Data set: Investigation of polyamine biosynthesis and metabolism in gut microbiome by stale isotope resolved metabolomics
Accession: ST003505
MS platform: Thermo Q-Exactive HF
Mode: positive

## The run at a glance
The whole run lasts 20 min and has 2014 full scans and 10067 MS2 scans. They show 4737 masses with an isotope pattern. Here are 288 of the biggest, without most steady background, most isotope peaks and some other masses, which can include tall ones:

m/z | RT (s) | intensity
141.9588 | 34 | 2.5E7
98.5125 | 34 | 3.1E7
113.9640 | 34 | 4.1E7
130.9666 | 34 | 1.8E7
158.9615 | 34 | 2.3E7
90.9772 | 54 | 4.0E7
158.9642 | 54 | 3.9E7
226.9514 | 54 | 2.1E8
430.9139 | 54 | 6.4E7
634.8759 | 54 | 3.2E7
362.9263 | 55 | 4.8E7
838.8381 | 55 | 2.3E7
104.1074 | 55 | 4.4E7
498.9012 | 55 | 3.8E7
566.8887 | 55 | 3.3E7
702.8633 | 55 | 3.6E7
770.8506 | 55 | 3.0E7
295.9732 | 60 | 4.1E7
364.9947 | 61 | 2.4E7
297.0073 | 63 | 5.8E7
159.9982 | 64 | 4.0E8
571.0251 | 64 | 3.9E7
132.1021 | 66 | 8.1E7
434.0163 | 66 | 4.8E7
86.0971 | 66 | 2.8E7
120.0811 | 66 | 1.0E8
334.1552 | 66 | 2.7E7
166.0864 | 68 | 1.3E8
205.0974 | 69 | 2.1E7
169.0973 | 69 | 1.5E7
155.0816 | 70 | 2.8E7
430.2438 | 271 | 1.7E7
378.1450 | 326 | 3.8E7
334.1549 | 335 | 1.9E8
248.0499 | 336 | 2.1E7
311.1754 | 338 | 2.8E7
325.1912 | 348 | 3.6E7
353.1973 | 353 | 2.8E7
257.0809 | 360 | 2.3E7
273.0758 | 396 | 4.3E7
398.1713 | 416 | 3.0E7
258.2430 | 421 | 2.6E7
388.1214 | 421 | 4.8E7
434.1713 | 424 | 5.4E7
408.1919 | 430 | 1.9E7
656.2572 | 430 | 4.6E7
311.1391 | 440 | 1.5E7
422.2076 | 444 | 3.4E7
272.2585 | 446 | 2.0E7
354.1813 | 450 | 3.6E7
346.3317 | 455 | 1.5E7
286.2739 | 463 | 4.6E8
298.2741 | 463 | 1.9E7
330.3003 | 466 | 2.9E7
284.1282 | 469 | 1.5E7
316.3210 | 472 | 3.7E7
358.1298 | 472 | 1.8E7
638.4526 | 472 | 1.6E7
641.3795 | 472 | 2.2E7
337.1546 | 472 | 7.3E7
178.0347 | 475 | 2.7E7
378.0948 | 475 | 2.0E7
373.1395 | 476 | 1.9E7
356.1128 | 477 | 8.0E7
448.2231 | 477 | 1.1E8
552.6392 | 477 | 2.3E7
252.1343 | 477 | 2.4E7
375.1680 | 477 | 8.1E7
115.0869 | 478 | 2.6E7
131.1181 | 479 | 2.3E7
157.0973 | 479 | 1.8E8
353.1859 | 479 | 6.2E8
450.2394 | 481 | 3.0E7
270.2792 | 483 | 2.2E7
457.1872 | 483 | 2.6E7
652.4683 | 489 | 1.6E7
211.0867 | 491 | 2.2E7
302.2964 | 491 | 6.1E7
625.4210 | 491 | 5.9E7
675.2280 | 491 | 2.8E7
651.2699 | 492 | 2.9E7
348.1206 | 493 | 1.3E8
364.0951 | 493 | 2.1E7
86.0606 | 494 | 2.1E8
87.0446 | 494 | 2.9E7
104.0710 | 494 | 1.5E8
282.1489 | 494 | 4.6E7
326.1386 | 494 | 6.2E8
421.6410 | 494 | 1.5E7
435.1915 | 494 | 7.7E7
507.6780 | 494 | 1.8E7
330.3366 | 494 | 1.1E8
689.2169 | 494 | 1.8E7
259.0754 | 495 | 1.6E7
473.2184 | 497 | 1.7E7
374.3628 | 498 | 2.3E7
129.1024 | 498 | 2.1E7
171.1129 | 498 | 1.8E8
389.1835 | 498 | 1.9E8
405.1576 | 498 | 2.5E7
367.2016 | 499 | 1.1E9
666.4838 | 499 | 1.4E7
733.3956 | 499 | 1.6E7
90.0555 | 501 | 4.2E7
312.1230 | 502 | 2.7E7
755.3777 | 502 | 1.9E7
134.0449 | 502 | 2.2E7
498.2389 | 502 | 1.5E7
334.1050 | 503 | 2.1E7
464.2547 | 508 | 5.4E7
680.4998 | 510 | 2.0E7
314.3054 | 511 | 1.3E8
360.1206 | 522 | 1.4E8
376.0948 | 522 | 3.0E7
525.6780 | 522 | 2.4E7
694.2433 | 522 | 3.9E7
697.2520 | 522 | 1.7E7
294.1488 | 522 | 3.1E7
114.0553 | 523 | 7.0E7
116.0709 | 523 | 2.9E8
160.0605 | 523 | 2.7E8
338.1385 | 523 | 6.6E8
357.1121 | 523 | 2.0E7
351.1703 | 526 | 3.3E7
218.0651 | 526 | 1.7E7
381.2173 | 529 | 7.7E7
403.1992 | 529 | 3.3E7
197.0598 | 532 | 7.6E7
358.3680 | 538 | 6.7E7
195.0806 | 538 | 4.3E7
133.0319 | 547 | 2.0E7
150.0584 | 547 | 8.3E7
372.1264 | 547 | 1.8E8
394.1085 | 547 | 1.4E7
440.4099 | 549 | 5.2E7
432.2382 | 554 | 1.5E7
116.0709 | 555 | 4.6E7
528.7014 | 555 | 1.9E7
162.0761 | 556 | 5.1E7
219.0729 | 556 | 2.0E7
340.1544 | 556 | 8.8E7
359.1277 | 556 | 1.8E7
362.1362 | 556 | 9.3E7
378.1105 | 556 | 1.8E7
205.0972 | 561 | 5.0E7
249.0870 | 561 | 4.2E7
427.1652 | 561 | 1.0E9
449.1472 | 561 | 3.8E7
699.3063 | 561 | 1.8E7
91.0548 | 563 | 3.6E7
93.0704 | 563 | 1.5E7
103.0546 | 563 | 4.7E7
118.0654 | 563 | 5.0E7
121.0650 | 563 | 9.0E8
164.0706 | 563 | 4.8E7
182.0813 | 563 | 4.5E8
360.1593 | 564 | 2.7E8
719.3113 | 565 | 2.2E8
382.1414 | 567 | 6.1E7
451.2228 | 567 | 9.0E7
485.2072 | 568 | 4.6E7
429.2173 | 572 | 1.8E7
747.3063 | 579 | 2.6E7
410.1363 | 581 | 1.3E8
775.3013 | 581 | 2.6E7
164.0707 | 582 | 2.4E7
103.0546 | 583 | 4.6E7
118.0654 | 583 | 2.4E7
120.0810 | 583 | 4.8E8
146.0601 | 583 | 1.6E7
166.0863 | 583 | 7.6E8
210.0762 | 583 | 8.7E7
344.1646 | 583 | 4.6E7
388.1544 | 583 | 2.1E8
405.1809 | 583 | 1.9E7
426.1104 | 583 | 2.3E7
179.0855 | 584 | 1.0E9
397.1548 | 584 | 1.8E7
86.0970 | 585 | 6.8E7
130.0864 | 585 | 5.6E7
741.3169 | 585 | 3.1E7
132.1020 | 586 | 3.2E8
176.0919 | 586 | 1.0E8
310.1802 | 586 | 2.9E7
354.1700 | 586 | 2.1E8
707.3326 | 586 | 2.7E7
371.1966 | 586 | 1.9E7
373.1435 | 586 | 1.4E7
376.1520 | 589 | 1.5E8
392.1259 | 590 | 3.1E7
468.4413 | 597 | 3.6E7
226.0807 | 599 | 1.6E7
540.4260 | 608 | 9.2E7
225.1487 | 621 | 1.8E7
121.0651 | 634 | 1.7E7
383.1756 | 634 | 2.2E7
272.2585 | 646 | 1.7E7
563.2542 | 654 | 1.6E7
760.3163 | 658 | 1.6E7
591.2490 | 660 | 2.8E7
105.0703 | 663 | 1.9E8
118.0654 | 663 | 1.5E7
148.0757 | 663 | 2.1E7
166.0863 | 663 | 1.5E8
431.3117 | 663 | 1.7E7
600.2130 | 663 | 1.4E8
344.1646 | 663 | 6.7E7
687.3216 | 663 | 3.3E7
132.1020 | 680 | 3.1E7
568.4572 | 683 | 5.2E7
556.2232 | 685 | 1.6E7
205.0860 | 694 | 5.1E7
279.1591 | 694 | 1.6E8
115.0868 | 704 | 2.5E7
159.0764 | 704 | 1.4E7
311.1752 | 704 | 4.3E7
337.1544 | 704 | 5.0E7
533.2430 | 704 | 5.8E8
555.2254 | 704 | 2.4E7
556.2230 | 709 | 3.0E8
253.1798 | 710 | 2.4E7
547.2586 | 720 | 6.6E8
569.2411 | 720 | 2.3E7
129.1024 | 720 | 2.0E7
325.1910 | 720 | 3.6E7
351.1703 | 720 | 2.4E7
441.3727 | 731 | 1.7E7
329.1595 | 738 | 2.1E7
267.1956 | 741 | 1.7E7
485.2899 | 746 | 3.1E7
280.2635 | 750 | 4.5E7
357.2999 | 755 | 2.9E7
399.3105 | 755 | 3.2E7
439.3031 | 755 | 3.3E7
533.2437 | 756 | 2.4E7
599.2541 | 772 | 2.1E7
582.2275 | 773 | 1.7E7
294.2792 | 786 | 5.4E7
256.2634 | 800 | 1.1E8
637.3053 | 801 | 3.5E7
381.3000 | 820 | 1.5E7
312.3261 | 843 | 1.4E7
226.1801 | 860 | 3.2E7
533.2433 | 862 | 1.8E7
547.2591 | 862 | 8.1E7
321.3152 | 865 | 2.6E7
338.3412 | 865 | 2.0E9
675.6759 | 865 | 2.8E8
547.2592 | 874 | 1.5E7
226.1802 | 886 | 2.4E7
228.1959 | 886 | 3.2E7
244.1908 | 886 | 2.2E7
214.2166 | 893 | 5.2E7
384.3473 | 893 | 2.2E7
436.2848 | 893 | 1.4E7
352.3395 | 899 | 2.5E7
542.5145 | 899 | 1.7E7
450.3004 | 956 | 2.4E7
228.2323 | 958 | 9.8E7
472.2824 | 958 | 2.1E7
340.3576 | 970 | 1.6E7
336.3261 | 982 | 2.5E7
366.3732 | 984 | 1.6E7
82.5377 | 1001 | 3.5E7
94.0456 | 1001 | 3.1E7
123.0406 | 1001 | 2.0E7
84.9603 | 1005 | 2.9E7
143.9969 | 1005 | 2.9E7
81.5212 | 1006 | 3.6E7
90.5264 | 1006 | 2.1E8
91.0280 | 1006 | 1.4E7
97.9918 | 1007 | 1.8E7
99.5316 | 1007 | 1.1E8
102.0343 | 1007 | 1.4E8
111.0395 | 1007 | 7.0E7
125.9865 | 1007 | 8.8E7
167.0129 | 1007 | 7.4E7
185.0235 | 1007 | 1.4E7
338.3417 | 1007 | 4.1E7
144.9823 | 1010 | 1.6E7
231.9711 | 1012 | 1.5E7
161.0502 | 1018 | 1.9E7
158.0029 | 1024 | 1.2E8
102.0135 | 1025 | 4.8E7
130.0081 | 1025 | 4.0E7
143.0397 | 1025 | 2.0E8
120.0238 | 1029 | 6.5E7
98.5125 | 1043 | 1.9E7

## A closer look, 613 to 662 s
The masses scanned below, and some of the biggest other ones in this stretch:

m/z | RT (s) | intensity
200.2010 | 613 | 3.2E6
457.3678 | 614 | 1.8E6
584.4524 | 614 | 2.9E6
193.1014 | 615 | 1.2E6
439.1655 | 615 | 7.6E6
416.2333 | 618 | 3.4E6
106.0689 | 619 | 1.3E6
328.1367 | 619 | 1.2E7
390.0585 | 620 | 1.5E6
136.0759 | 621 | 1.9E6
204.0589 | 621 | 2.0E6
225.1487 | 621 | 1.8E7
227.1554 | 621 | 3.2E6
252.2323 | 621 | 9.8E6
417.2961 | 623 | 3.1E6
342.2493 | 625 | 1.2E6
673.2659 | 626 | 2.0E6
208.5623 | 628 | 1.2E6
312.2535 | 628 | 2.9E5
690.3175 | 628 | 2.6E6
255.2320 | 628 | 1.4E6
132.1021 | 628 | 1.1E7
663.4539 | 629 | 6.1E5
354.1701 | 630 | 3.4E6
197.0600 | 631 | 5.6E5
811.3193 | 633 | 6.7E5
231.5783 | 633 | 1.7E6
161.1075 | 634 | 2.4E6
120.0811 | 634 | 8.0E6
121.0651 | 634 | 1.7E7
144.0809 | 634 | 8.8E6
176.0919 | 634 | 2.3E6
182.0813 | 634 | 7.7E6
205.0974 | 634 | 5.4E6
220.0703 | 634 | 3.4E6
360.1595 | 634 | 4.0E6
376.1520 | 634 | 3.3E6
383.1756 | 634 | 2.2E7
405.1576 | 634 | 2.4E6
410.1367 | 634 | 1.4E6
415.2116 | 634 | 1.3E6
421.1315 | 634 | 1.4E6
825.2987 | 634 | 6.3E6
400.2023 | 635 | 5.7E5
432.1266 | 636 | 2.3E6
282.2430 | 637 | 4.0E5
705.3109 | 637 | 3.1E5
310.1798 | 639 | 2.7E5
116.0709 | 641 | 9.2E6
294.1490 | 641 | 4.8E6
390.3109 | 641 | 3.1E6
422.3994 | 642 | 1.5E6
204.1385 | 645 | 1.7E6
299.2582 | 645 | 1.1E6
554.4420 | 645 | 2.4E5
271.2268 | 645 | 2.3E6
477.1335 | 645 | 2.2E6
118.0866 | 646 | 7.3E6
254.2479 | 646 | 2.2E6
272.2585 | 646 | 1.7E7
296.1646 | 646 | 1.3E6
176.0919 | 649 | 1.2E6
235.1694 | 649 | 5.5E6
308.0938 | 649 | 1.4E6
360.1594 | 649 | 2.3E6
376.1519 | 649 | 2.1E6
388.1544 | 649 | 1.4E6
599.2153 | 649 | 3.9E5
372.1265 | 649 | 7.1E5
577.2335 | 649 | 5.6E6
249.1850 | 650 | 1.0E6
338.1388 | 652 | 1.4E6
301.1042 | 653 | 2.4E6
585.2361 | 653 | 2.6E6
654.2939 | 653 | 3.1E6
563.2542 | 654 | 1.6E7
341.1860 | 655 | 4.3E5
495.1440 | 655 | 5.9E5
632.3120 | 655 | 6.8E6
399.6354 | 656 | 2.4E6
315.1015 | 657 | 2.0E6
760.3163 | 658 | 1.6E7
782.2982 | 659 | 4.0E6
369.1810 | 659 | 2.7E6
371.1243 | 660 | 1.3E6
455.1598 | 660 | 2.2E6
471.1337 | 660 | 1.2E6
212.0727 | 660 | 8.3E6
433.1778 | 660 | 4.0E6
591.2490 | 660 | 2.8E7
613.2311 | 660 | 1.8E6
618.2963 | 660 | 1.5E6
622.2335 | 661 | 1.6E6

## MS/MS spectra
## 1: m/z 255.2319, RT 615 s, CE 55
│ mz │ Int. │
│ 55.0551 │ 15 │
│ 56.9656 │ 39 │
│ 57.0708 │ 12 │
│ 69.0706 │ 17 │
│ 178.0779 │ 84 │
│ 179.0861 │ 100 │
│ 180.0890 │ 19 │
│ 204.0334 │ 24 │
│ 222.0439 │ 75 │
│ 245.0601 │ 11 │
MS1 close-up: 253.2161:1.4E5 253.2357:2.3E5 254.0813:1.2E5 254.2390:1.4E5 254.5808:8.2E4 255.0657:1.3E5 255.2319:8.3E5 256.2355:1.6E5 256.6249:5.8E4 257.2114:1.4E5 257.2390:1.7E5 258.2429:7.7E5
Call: The ion is C16H31O2+. Much of the strong signal is not assigned to this ion.

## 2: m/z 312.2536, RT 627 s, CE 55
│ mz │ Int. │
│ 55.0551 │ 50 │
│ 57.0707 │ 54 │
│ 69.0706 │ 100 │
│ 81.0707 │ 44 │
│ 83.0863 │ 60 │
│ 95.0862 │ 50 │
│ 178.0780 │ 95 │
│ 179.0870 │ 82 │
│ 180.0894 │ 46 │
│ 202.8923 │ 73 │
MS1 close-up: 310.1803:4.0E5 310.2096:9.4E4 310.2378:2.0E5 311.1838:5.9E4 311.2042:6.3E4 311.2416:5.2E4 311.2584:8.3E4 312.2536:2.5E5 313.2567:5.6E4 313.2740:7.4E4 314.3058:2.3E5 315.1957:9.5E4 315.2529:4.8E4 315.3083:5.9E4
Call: The ion is C18H34NO3+.
Peak formulas, by exact mass: 95.0862 = C7H11+ | 83.0863 = C6H11+ | 81.0707 = C6H9+ | 69.0706 = C5H9+ | 57.0707 = C4H9+ | 55.0551 = C4H7+

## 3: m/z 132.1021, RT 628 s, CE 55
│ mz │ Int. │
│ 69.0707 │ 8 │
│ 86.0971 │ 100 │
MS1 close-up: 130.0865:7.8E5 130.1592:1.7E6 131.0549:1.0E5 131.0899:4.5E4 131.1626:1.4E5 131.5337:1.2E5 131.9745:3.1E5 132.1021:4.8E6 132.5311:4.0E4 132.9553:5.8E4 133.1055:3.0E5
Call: Tentatively Isoleucine, CCC(C)C(N)C(=O)O or a related isomer (C6H13NO2, [M+H]+). Likely class: Carboxylic acids and derivatives.
Peak formulas, by exact mass: 86.0971 = C5H12N+ (CH2O2 lost) | 69.0707 = C5H9+ (CH5NO2 lost)

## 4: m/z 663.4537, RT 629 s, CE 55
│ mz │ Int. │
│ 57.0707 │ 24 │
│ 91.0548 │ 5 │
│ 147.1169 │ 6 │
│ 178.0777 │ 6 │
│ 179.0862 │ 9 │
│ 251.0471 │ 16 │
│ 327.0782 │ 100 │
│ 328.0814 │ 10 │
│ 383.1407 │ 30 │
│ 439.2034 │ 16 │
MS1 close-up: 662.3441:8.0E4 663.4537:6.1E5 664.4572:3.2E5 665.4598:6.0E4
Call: C42H64O4P+; most likely C42H63O4P as [M+H]+. No structure assigned.

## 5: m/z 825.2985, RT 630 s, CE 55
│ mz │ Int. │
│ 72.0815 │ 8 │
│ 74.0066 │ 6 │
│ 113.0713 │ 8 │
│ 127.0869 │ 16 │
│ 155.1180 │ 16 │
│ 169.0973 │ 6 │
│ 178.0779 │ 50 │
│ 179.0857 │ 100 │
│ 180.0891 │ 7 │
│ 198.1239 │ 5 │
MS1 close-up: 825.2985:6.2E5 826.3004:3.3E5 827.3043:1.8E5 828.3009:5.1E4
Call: By mass alone: 127.0869 C6H11N2O+, 113.0713 C5H9N2O+, 72.0815 C4H10N+.

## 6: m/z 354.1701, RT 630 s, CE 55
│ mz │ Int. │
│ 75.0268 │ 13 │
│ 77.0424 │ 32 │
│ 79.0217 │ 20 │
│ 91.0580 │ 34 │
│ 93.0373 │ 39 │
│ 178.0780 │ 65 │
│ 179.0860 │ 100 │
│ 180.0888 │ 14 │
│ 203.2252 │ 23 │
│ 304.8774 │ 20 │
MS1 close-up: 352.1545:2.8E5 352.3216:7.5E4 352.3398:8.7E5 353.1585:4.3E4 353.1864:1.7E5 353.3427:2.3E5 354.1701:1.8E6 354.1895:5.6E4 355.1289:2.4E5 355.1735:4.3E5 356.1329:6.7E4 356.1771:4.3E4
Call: The ion is C21H24NO4+. Much of the strong signal is not assigned to this ion.

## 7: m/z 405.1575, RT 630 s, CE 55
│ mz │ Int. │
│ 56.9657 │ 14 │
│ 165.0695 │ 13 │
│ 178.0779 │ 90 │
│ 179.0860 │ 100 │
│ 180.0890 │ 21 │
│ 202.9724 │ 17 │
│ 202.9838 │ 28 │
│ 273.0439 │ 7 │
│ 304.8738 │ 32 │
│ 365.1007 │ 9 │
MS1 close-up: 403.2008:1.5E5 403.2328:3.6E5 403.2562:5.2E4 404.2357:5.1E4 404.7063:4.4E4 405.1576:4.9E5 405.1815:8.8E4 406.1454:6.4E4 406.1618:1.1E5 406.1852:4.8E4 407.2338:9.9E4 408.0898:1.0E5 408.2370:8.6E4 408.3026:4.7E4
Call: C25H22N2NaO2+; most likely C25H22N2O2 as [M+Na]+. No structure assigned. Likely class: Fluorenes. This ion alone may not settle the call.
Peak formulas, by exact mass: 179.0860 = C14H11+ | 178.0779 = C14H10+•

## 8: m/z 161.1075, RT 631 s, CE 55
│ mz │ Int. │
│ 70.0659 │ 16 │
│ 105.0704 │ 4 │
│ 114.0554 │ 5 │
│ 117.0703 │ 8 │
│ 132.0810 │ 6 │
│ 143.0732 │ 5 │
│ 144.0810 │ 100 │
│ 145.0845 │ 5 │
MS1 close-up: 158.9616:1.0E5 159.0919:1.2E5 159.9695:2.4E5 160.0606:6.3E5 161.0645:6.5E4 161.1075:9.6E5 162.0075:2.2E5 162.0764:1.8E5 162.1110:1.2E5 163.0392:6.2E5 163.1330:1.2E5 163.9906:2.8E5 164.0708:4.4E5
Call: C10H13N2+; most likely C10H12N2 as [M+H]+. No structure assigned. Likely class: Indoles and derivatives.
Ranked candidates for C10H12N2 [M+H]+: Tryptamine, NCCc1c[nH]c2ccccc12 (0.20) | none of these (0.80)
Peak formulas, by exact mass: 144.0810 = C10H10N+ (NH3 lost) | 132.0810 = C9H10N+ (CH3N lost) | 117.0703 = C9H9+ (CH4N2 lost) | 105.0704 = C8H9+ (C2H4N2 lost) | 70.0659 = C4H8N+ (C6H5N lost)

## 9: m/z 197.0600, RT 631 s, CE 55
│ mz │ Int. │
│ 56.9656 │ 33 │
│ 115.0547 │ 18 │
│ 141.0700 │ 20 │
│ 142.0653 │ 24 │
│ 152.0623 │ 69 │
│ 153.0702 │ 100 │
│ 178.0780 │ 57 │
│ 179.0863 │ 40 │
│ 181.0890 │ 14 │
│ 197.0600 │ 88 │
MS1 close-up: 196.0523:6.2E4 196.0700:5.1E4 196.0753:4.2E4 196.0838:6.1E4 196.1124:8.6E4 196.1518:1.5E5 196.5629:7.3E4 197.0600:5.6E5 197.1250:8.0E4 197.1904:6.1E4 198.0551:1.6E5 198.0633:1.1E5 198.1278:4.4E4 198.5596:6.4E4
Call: [M+H]+ of C13H8O2; best candidate, uncertain: 6H-benzo[c]chromen-6-one, O=c1oc2ccccc2c2ccccc12.
Ranked candidates for C13H8O2 [M+H]+: 6H-benzo[c]chromen-6-one, O=c1oc2ccccc2c2ccccc12 (0.52) | none of these (0.48)
Peak formulas, by exact mass: 197.0600 = C13H9O2+ (precursor) | 153.0702 = C12H9+ (CO2 lost) | 152.0623 = C12H8+• | 141.0700 = C11H9+ (C2O2 lost) | 115.0547 = C9H7+ (C4H2O2 lost)

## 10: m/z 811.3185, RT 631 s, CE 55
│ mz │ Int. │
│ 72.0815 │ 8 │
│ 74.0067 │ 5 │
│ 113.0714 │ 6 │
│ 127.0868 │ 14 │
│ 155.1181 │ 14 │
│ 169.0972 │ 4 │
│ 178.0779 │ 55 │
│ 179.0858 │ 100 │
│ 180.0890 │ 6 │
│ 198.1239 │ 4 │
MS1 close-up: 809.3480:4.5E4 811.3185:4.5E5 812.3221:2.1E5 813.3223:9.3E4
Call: By mass alone: 127.0868 C6H11N2O+, 113.0714 C5H9N2O+, 72.0815 C4H10N+.

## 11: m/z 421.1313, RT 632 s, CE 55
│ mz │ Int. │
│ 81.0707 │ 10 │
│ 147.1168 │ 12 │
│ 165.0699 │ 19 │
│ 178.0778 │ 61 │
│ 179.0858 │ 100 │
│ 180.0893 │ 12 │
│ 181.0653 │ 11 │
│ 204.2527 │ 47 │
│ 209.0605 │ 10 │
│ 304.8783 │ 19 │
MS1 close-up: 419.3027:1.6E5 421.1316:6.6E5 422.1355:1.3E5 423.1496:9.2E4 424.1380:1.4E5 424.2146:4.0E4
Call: Elutes with scan 7, and together they fit one molecule, C25H22N2O2, as [M+Na]+ there and [M+K]+ here. So this ion is probably C25H22KN2O2+.
Peak formulas, by exact mass: 209.0605 = C14H9O2+ | 181.0653 = C13H9O+ | 179.0858 = C14H11+ | 178.0778 = C14H10+• | 165.0699 = C13H9+ | 147.1168 = C11H15+ | 81.0707 = C6H9+

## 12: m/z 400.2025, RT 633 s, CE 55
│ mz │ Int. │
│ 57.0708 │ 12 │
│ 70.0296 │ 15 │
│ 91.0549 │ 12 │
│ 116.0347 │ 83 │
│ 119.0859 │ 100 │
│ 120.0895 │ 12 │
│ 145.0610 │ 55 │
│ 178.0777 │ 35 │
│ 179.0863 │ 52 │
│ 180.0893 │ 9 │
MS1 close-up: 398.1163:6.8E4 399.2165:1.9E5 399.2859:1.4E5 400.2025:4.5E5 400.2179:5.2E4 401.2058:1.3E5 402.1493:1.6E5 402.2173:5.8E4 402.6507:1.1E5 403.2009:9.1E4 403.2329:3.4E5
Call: Elutes with scan 7, and the two masses fit one molecule, C25H22N2O2, as [M+Na]+ there and [M+NH4]+ here. So this ion is probably C25H26N3O2+.
Peak formulas, by exact mass: 179.0863 = C14H11+ | 178.0777 = C14H10+• | 119.0859 = C9H11+ | 91.0549 = C7H7+ | 70.0296 = C3H4NO+ | 57.0708 = C4H9+

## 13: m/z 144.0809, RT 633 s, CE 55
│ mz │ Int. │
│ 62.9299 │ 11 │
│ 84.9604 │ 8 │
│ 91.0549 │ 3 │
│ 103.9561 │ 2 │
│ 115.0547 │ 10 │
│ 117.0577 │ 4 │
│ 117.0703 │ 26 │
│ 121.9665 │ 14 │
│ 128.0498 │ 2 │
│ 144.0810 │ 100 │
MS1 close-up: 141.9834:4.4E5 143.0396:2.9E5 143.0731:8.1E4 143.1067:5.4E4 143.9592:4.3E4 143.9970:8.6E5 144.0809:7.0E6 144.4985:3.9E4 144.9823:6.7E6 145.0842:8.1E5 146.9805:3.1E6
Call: Appears at about the same time as scan 8, and together they fit one molecule, C10H12N2, as [M+H]+ there and [M+H-NH3]+ here. So this ion is probably C10H10N+.
Peak formulas, by exact mass: 144.0810 = C10H10N+ (precursor) | 128.0498 = C9H6N+ (CH4 lost) | 117.0703 = C9H9+ (HCN lost) | 117.0577 = C8H7N+• | 115.0547 = C9H7+ (CH3N lost) | 91.0549 = C7H7+ (C3H3N lost)

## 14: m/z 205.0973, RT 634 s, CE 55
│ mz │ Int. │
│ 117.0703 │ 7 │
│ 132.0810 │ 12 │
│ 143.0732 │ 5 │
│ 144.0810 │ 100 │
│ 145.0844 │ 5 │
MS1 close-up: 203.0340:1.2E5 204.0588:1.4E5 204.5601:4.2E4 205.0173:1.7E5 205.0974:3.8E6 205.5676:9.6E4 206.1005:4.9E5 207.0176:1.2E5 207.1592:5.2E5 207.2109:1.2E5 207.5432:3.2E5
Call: C11H13N2O2+; most likely C11H12N2O2 as [M+H]+. No structure assigned. Likely class: Indoles and derivatives.
Peak formulas, by exact mass: 144.0810 = C10H10N+ (CH3NO2 lost) | 132.0810 = C9H10N+ (C2H3NO2 lost) | 117.0703 = C9H9+ (C2H4N2O2 lost)

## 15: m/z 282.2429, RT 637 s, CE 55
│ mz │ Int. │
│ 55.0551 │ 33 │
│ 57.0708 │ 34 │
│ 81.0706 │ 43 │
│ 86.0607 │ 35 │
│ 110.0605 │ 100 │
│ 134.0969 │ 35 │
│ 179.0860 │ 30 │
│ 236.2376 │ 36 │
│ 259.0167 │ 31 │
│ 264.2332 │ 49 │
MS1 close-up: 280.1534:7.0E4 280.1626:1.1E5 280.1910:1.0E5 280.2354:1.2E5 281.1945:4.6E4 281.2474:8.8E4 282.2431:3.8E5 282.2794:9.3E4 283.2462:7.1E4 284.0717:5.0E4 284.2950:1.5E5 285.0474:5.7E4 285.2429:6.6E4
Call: The ion is C17H32NO2+.
Peak formulas, by exact mass: 264.2332 = C17H30NO+ (H2O lost) | 236.2376 = C16H30N+ (CH2O2 lost) | 134.0969 = C9H12N+ | 110.0605 = C6H8NO+ | 86.0607 = C4H8NO+ | 81.0706 = C6H9+ | 57.0708 = C4H9+ | 55.0551 = C4H7+

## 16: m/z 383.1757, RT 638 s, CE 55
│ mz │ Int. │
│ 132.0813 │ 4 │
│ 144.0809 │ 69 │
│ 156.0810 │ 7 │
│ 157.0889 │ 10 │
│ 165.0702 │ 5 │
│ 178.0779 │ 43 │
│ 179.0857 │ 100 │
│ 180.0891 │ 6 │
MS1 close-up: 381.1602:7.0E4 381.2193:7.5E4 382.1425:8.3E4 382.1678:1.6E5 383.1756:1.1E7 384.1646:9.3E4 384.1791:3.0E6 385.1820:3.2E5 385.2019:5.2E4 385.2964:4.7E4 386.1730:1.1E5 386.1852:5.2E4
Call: Appears at about the same time as scan 7, and the two masses fit one molecule, C25H22N2O2, as [M+Na]+ there and [M+H]+ here. The ion is then C25H23N2O2+.
Ranked candidates for C25H22N2O2 [M+H]+: 9H-fluoren-9-ylmethyl N-[2-(1H-indol-3-yl)ethyl]carbamate, O=C(NCCc1c[nH]c2ccccc12)OCC1c2ccccc2-c2ccccc21 (in silico) (0.14) | none of these (0.86)
Peak formulas, by exact mass: 179.0857 = C14H11+ | 178.0779 = C14H10+• | 165.0702 = C13H9+ | 157.0889 = C11H11N+• | 156.0810 = C11H10N+ | 144.0809 = C10H10N+ | 132.0813 = C9H10N+

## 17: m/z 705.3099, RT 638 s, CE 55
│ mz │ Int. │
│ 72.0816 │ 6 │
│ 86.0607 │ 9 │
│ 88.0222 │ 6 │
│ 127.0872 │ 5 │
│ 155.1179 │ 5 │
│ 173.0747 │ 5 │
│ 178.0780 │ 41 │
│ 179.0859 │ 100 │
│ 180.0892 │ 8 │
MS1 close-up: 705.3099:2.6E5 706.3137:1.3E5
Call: By mass alone: 127.0872 C6H11N2O+, 86.0607 C4H8NO+, 72.0816 C4H10N+.

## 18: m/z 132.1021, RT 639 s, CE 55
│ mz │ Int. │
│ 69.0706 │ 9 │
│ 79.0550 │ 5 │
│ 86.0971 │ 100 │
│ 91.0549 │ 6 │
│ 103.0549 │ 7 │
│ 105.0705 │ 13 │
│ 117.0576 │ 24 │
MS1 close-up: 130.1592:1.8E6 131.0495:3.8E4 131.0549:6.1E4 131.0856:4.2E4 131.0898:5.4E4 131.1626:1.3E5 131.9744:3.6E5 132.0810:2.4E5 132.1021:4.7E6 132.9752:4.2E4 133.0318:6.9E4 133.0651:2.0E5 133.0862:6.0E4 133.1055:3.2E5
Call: C6H14NO2+; most likely C6H13NO2 as [M+H]+. No structure assigned. Likely class: Carboxylic acids and derivatives.
Ranked candidates for C6H13NO2 [M+H]+: Leucine, CC(C)CC(N)C(=O)O (0.15) | Isoleucine, CCC(C)C(N)C(=O)O (0.04) | Norleucine, CCCCC(N)C(=O)O (0.04) | none of these (0.77)
Peak formulas, by exact mass: 86.0971 = C5H12N+ (CH2O2 lost) | 79.0550 = C6H7+ (2 H2O + NH3 lost) | 69.0706 = C5H9+ (CH5NO2 lost)

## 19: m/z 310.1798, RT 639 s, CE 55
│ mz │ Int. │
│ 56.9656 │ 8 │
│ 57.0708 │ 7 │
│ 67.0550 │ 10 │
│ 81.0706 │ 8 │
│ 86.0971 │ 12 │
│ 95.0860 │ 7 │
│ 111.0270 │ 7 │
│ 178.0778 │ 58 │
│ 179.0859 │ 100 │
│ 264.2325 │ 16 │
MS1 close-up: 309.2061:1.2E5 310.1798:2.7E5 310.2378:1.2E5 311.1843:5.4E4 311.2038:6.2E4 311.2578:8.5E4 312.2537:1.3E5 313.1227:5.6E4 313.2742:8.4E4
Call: The ion is C20H24NO2+.
Peak formulas, by exact mass: 179.0859 = C14H11+ | 178.0778 = C14H10+• | 95.0860 = C7H11+ | 86.0971 = C5H12N+ | 81.0706 = C6H9+ | 67.0550 = C5H7+ | 57.0708 = C4H9+

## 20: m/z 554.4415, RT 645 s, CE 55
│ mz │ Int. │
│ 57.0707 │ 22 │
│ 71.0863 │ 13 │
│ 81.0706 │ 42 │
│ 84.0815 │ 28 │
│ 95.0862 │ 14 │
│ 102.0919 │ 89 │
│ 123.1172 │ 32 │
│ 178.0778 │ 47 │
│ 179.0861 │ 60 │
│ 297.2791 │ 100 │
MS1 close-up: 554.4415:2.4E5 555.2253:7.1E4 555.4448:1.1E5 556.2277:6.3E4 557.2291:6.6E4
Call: By mass alone: 123.1172 C9H15+, 102.0919 C5H12NO+, 95.0862 C7H11+, 84.0815 C5H10N+, 81.0706 C6H9+, 71.0863 C5H11+. Possible markers: 84.0815 (lysine or pipecolate immonium).

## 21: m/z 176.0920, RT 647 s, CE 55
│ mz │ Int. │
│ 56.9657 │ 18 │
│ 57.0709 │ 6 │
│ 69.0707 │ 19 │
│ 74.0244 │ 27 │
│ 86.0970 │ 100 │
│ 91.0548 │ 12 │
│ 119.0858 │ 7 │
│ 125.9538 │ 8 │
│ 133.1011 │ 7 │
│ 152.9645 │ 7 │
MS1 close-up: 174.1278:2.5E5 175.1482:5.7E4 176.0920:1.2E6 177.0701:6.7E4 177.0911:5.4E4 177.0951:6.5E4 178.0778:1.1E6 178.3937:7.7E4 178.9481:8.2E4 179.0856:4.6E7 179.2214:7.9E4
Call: C7H14NO4+; most likely C7H13NO4 as [M+H]+. No structure assigned. Likely class: Carboxylic acids and derivatives.
Ranked candidates for C7H13NO4 [M+H]+: 2-(carboxyamino)-4-methylpentanoic acid, CC(C)CC(NC(=O)O)C(=O)O (in silico) (0.15) | 5,5-dihydroxy-4-(2-methylpropyl)-1,3-oxazolidin-2-one, CC(C)CC1NC(=O)OC1(O)O (0.03) | none of these (0.82)
Peak formulas, by exact mass: 86.0970 = C5H12N+ (C2H2O4 lost) | 74.0244 = C2H4NO2+ | 69.0707 = C5H9+ | 57.0709 = C4H9+

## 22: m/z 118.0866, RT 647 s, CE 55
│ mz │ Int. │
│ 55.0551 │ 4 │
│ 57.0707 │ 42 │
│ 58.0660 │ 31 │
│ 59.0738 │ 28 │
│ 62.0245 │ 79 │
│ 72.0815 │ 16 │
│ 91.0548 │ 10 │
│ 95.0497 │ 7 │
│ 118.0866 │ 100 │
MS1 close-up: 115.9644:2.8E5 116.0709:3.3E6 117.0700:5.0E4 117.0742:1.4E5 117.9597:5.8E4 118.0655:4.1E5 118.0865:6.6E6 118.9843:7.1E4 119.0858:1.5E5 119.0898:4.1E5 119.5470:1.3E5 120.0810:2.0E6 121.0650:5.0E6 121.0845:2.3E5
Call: The ion is C5H12NO2+.
Peak formulas, by exact mass: 118.0866 = C5H12NO2+ (precursor) | 72.0815 = C4H10N+ (CH2O2 lost) | 62.0245 = CH4NO2+ (C4H8 lost) | 58.0660 = C3H8N+ (C2H4O2 lost) | 57.0707 = C4H9+ (CH3NO2 lost) | 55.0551 = C4H7+ (CH5NO2 lost)

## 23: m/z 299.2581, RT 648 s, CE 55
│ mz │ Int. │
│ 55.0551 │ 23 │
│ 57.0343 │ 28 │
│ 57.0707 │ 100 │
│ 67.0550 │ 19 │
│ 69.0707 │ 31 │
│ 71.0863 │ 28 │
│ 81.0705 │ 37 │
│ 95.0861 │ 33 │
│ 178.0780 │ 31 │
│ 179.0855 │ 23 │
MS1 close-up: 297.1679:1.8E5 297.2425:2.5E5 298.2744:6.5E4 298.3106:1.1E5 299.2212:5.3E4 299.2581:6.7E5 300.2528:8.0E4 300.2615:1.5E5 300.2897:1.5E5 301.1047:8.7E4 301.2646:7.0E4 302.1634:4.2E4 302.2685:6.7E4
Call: The ion is C18H35O3+.
Peak formulas, by exact mass: 95.0861 = C7H11+ | 81.0705 = C6H9+ | 71.0863 = C5H11+ | 69.0707 = C5H9+ | 67.0550 = C5H7+ | 57.0707 = C4H9+ | 57.0343 = C3H5O+ | 55.0551 = C4H7+

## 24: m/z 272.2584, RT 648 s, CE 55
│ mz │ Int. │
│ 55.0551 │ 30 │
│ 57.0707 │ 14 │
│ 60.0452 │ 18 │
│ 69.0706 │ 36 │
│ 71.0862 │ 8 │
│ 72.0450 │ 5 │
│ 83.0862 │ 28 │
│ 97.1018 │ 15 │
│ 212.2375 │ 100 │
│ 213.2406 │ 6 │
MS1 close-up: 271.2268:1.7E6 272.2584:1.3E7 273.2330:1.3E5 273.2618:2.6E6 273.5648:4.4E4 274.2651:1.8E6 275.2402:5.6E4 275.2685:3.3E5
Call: C16H34NO2+; most likely C16H33NO2 as [M+H]+. No structure assigned. Likely class: Carboxylic acids and derivatives.
Peak formulas, by exact mass: 212.2375 = C14H30N+ (C2H4O2 lost) | 97.1018 = C7H13+ | 83.0862 = C6H11+ | 72.0450 = C3H6NO+ | 71.0862 = C5H11+ | 69.0706 = C5H9+ | 60.0452 = C2H6NO+ | 57.0707 = C4H9+ | 55.0551 = C4H7+

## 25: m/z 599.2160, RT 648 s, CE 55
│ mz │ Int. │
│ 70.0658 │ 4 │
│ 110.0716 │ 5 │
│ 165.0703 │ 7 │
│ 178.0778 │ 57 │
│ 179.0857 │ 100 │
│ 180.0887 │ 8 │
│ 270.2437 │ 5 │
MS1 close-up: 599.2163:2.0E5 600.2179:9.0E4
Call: [M+Na]+ of C35H32N2O6; best candidate, uncertain: 2,5-bis(9H-fluoren-9-ylmethoxycarbonylamino)pentanoic acid, O=C(NCCCC(NC(=O)OCC1c2ccccc2-c2ccccc21)C(=O)O)OCC1c2ccccc2-c2ccccc21. This ion alone may not settle the call.
Peak formulas, by exact mass: 179.0857 = C14H11+ | 178.0778 = C14H10+• | 165.0703 = C13H9+ | 70.0658 = C4H8N+

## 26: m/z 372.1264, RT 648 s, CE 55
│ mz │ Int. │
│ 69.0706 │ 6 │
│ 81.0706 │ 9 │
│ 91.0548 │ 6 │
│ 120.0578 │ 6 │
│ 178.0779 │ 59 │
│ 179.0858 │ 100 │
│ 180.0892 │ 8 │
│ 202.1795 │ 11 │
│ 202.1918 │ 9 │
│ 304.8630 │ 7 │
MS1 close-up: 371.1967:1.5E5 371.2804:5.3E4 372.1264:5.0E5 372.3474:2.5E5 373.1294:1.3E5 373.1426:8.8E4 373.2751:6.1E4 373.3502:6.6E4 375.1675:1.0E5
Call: The ion is C20H22NO4S+.
Peak formulas, by exact mass: 179.0858 = C14H11+ | 178.0779 = C14H10+• | 91.0548 = C7H7+ | 81.0706 = C6H9+ | 69.0706 = C5H9+

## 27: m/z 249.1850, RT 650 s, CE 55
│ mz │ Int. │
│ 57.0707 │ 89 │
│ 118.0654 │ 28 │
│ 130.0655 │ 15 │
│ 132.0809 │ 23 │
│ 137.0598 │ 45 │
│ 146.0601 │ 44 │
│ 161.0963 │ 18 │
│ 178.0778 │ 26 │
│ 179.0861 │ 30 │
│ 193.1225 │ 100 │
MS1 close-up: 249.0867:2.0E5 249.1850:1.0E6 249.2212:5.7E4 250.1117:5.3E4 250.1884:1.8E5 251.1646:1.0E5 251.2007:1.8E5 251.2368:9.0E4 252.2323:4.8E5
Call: The ion is C16H25O2+.
Ranked candidates for C16H24O2 [M+H]+: 3',5'-Bis(tert-butyl)-4'-hydroxyacetophenone, CC(=O)c1cc(C(C)(C)C)c(O)c(C(C)(C)C)c1 (0.19) | none of these (0.81)
Peak formulas, by exact mass: 193.1225 = C12H17O2+ (C4H8 lost) | 161.0963 = C11H13O+ (C5H12O lost) | 137.0598 = C8H9O2+ | 57.0707 = C4H9+

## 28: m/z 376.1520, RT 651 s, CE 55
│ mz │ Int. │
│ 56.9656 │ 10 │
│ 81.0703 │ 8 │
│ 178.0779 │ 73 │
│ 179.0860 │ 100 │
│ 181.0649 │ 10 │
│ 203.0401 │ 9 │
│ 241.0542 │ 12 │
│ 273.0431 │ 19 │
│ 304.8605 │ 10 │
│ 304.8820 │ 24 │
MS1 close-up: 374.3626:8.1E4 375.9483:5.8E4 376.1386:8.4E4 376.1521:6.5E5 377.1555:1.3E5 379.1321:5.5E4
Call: The ion is C21H23NNaO4+. This ion alone may not settle the call.
Peak formulas, by exact mass: 181.0649 = C13H9O+ | 179.0860 = C14H11+ | 178.0779 = C14H10+• | 81.0703 = C6H9+

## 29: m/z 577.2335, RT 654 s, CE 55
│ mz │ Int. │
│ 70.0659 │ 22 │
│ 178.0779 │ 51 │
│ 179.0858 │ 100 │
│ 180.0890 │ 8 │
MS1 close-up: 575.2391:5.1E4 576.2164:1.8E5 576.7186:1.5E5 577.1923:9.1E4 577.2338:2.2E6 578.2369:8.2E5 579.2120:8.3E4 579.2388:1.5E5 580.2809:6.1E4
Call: Appears at about the same time as scan 25, and the two masses fit one molecule, C35H32N2O6, as [M+Na]+ there and [M+H]+ here. [M+H]+ of C35H32N2O6; best candidate, uncertain: 2,5-bis(9H-fluoren-9-ylmethoxycarbonylamino)pentanoic acid, O=C(NCCCC(NC(=O)OCC1c2ccccc2-c2ccccc21)C(=O)O)OCC1c2ccccc2-c2ccccc21.
Ranked candidates for C35H32N2O6 [M+H]+: 2,5-bis(9H-fluoren-9-ylmethoxycarbonylamino)pentanoic acid, O=C(NCCCC(NC(=O)OCC1c2ccccc2-c2ccccc21)C(=O)O)OCC1c2ccccc2-c2ccccc21 (0.68) | NCCCC(C(=O)O)N(C(=O)OCC1c2ccccc2-c2ccccc21)C(=O)OCC1c2ccccc2-c2ccccc21 (0.03) | none of these (0.29)
Peak formulas, by exact mass: 179.0858 = C14H11+ | 178.0779 = C14H10+• | 70.0659 = C4H8N+

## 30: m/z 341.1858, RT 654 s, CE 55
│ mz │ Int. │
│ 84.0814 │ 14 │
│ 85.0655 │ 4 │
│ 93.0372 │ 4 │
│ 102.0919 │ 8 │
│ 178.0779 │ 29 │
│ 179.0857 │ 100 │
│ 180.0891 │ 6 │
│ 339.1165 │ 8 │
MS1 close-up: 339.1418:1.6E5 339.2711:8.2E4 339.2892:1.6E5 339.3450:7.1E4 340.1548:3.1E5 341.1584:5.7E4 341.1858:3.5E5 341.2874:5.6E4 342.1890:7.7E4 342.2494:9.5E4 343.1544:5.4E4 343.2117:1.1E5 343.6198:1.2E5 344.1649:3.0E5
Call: The ion is C20H25N2O3+. Likely class: Fluorenes.
Ranked candidates for C20H21NO3 [M+NH4]+: Fmoc-Prolinol, O=C(OCC1c2ccccc2-c2ccccc21)N1CCCC1CO (0.17) | none of these (0.83)
Peak formulas, by exact mass: 179.0857 = C14H11+ | 178.0779 = C14H10+• | 102.0919 = C5H12NO+ | 85.0655 = C5H9O+ | 84.0814 = C5H10N+

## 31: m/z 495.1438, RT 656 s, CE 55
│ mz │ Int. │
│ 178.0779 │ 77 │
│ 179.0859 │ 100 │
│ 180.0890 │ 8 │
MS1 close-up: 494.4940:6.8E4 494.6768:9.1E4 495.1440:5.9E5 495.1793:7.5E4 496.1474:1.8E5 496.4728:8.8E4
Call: Tentative formulas, best first: C22H27N2O9S+ 0.21.

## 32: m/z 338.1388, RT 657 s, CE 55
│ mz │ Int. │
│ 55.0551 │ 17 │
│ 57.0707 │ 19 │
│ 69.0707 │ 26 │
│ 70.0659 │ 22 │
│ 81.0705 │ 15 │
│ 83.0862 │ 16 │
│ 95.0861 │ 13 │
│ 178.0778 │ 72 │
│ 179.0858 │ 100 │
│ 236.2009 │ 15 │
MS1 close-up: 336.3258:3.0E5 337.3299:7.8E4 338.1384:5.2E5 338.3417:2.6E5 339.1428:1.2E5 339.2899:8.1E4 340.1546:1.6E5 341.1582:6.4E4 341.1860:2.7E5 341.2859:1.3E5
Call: The ion is C20H20NO4+. Likely class: Fluorenes.
Peak formulas, by exact mass: 179.0858 = C14H11+ | 178.0778 = C14H10+• | 95.0861 = C7H11+ | 83.0862 = C6H11+ | 81.0705 = C6H9+ | 70.0659 = C4H8N+ | 69.0707 = C5H9+ | 57.0707 = C4H9+ | 55.0551 = C4H7+

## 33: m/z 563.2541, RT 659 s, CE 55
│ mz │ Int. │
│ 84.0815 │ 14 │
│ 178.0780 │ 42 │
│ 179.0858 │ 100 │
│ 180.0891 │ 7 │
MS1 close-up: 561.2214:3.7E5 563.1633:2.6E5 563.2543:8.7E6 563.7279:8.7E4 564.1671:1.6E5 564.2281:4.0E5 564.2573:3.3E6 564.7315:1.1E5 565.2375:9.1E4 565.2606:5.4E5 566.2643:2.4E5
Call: Tentative composition C35H35N2O5+. Likely class: Fluorenes.
Peak formulas, by exact mass: 179.0858 = C14H11+ | 178.0780 = C14H10+• | 84.0815 = C5H10N+

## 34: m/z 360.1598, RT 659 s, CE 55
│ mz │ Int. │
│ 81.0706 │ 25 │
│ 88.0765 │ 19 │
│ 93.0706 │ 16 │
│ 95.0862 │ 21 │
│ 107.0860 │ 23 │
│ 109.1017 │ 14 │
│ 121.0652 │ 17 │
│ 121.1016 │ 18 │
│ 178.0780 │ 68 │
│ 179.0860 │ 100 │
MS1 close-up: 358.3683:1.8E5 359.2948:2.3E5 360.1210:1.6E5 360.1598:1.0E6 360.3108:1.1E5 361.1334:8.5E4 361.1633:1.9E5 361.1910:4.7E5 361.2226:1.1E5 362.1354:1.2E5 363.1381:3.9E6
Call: The ion is C23H22NO3+. This scan alone may not settle the call.
Peak formulas, by exact mass: 179.0860 = C14H11+ | 178.0780 = C14H10+• | 121.1016 = C9H13+ | 121.0652 = C8H9O+ | 109.1017 = C8H13+ | 107.0860 = C8H11+ | 95.0862 = C7H11+ | 93.0706 = C7H9+ | 88.0765 = C4H10NO+ | 81.0706 = C6H9+

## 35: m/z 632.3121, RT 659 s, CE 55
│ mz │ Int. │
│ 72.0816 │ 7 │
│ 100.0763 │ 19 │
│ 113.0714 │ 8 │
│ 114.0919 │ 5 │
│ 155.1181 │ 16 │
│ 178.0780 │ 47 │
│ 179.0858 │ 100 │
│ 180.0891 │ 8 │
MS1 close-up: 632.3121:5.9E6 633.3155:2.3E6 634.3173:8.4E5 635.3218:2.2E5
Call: By mass alone: 113.0714 C5H9N2O+, 100.0763 C5H10NO+, 72.0816 C4H10N+.

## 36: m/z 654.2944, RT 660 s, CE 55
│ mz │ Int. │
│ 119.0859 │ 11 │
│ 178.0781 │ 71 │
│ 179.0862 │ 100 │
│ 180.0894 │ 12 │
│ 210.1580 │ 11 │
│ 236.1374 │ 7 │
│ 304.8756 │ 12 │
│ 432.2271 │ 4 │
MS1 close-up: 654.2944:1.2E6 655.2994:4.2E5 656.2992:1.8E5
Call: Tentative composition C39H41N3NaO5+.
Peak formulas, by exact mass: 432.2271 = C24H31N3NaO3+ | 236.1374 = C10H19N3NaO2+ | 210.1580 = C9H21N3NaO+ | 179.0862 = C14H11+ | 178.0781 = C14H10+• | 119.0859 = C9H11+

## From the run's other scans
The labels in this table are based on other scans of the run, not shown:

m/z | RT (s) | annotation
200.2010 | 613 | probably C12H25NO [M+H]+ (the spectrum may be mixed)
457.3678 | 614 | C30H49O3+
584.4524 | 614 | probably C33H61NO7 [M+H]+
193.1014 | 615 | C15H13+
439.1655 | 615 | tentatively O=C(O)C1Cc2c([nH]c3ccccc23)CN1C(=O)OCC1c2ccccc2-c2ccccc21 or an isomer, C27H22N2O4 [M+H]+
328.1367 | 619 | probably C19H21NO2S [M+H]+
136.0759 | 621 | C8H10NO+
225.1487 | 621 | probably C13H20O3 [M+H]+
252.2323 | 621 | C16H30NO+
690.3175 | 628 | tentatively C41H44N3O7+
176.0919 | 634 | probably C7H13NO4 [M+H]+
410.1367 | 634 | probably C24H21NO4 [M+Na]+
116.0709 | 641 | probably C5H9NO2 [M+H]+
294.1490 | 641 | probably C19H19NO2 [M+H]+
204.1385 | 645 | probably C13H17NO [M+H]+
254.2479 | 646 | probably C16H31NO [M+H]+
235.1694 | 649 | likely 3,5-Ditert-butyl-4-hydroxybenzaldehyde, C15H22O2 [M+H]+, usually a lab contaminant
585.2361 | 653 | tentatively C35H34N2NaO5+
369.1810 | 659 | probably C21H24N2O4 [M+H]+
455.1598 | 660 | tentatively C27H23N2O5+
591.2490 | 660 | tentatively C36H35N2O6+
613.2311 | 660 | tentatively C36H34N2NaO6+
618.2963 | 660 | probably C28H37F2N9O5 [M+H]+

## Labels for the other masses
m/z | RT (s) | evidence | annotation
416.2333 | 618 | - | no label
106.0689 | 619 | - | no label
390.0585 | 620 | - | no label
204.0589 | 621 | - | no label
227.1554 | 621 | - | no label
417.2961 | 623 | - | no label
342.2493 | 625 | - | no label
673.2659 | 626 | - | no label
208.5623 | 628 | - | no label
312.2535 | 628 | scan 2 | C18H34NO3+
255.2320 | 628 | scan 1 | probably C16H31O2+ (the spectrum may be mixed)
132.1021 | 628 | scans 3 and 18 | tentatively Isoleucine or an isomer, C6H13NO2 [M+H]+
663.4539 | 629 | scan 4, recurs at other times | probably C42H63O4P [M+H]+ (perhaps background, or a peak's tail)
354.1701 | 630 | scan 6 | probably C21H24NO4+ (the spectrum may be mixed)
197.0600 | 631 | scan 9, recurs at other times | tentatively 6H-benzo[c]chromen-6-one, C13H8O2 [M+H]+ (perhaps background, or a peak's tail)
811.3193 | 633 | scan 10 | no label
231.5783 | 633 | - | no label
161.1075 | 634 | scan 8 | probably C10H12N2 [M+H]+
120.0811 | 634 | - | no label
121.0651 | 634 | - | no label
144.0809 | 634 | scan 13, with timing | C10H10N+, probably an in-source fragment of the molecule that gives 383.1756 (C25H22N2O2)
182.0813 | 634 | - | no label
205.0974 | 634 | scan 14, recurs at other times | probably C11H12N2O2 [M+H]+ (perhaps background, or a peak's tail)
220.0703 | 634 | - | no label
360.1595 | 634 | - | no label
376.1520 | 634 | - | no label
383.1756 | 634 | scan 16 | probably C25H22N2O2 [M+H]+
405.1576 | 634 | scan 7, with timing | probably [M+Na]+ of the molecule that gives 383.1756 (C25H22N2O2)
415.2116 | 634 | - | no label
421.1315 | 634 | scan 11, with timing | probably [M+K]+ of the molecule that gives 383.1756 (C25H22N2O2)
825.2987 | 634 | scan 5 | no label
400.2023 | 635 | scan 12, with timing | probably [M+NH4]+ of the molecule that gives 383.1756 (C25H22N2O2)
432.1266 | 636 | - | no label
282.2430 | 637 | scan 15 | C17H32NO2+
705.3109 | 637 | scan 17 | no label
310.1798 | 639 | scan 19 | C20H24NO2+
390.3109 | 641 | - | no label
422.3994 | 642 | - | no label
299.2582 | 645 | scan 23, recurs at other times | C18H35O3+ (perhaps background, or a peak's tail)
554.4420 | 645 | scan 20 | no label
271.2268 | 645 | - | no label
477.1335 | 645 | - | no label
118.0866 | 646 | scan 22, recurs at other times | C5H12NO2+ (perhaps background, or a peak's tail)
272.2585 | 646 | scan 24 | probably C16H33NO2 [M+H]+
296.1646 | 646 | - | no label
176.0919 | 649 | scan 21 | probably C7H13NO4 [M+H]+
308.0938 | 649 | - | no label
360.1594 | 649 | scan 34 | probably C23H22NO3+
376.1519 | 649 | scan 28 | probably C21H23NNaO4+
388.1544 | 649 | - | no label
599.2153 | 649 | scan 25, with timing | probably [M+Na]+ of the molecule that gives 577.2335 (C35H32N2O6)
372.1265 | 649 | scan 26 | C20H22NO4S+
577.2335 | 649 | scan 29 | tentatively 2,5-bis(9H-fluoren-9-ylmethoxycarbonylamino)pentanoic acid, C35H32N2O6 [M+H]+
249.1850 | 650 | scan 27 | C16H25O2+
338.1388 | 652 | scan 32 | C20H20NO4+
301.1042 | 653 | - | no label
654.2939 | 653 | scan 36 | tentatively C39H41N3NaO5+
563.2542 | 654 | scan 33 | tentatively C35H35N2O5+
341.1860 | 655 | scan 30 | C20H25N2O3+
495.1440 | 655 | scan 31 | no label
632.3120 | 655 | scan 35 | no label
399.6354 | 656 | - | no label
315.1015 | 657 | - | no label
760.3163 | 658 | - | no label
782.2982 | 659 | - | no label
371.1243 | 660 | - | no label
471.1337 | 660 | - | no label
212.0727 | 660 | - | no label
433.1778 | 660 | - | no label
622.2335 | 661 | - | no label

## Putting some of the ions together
- At 634 s, 5 masses probably come from one molecule, C25H22N2O2: 383.1756 [M+H]+, 405.1576 [M+Na]+, 400.2023 [M+NH4]+, 421.1315 [M+K]+ and 144.0809 fragment.
- At 649 s, 2 masses probably come from one molecule, tentatively 2,5-bis(9H-fluoren-9-ylmethoxycarbonylamino)pentanoic acid (C35H32N2O6): 577.2335 [M+H]+ and 599.2153 [M+Na]+.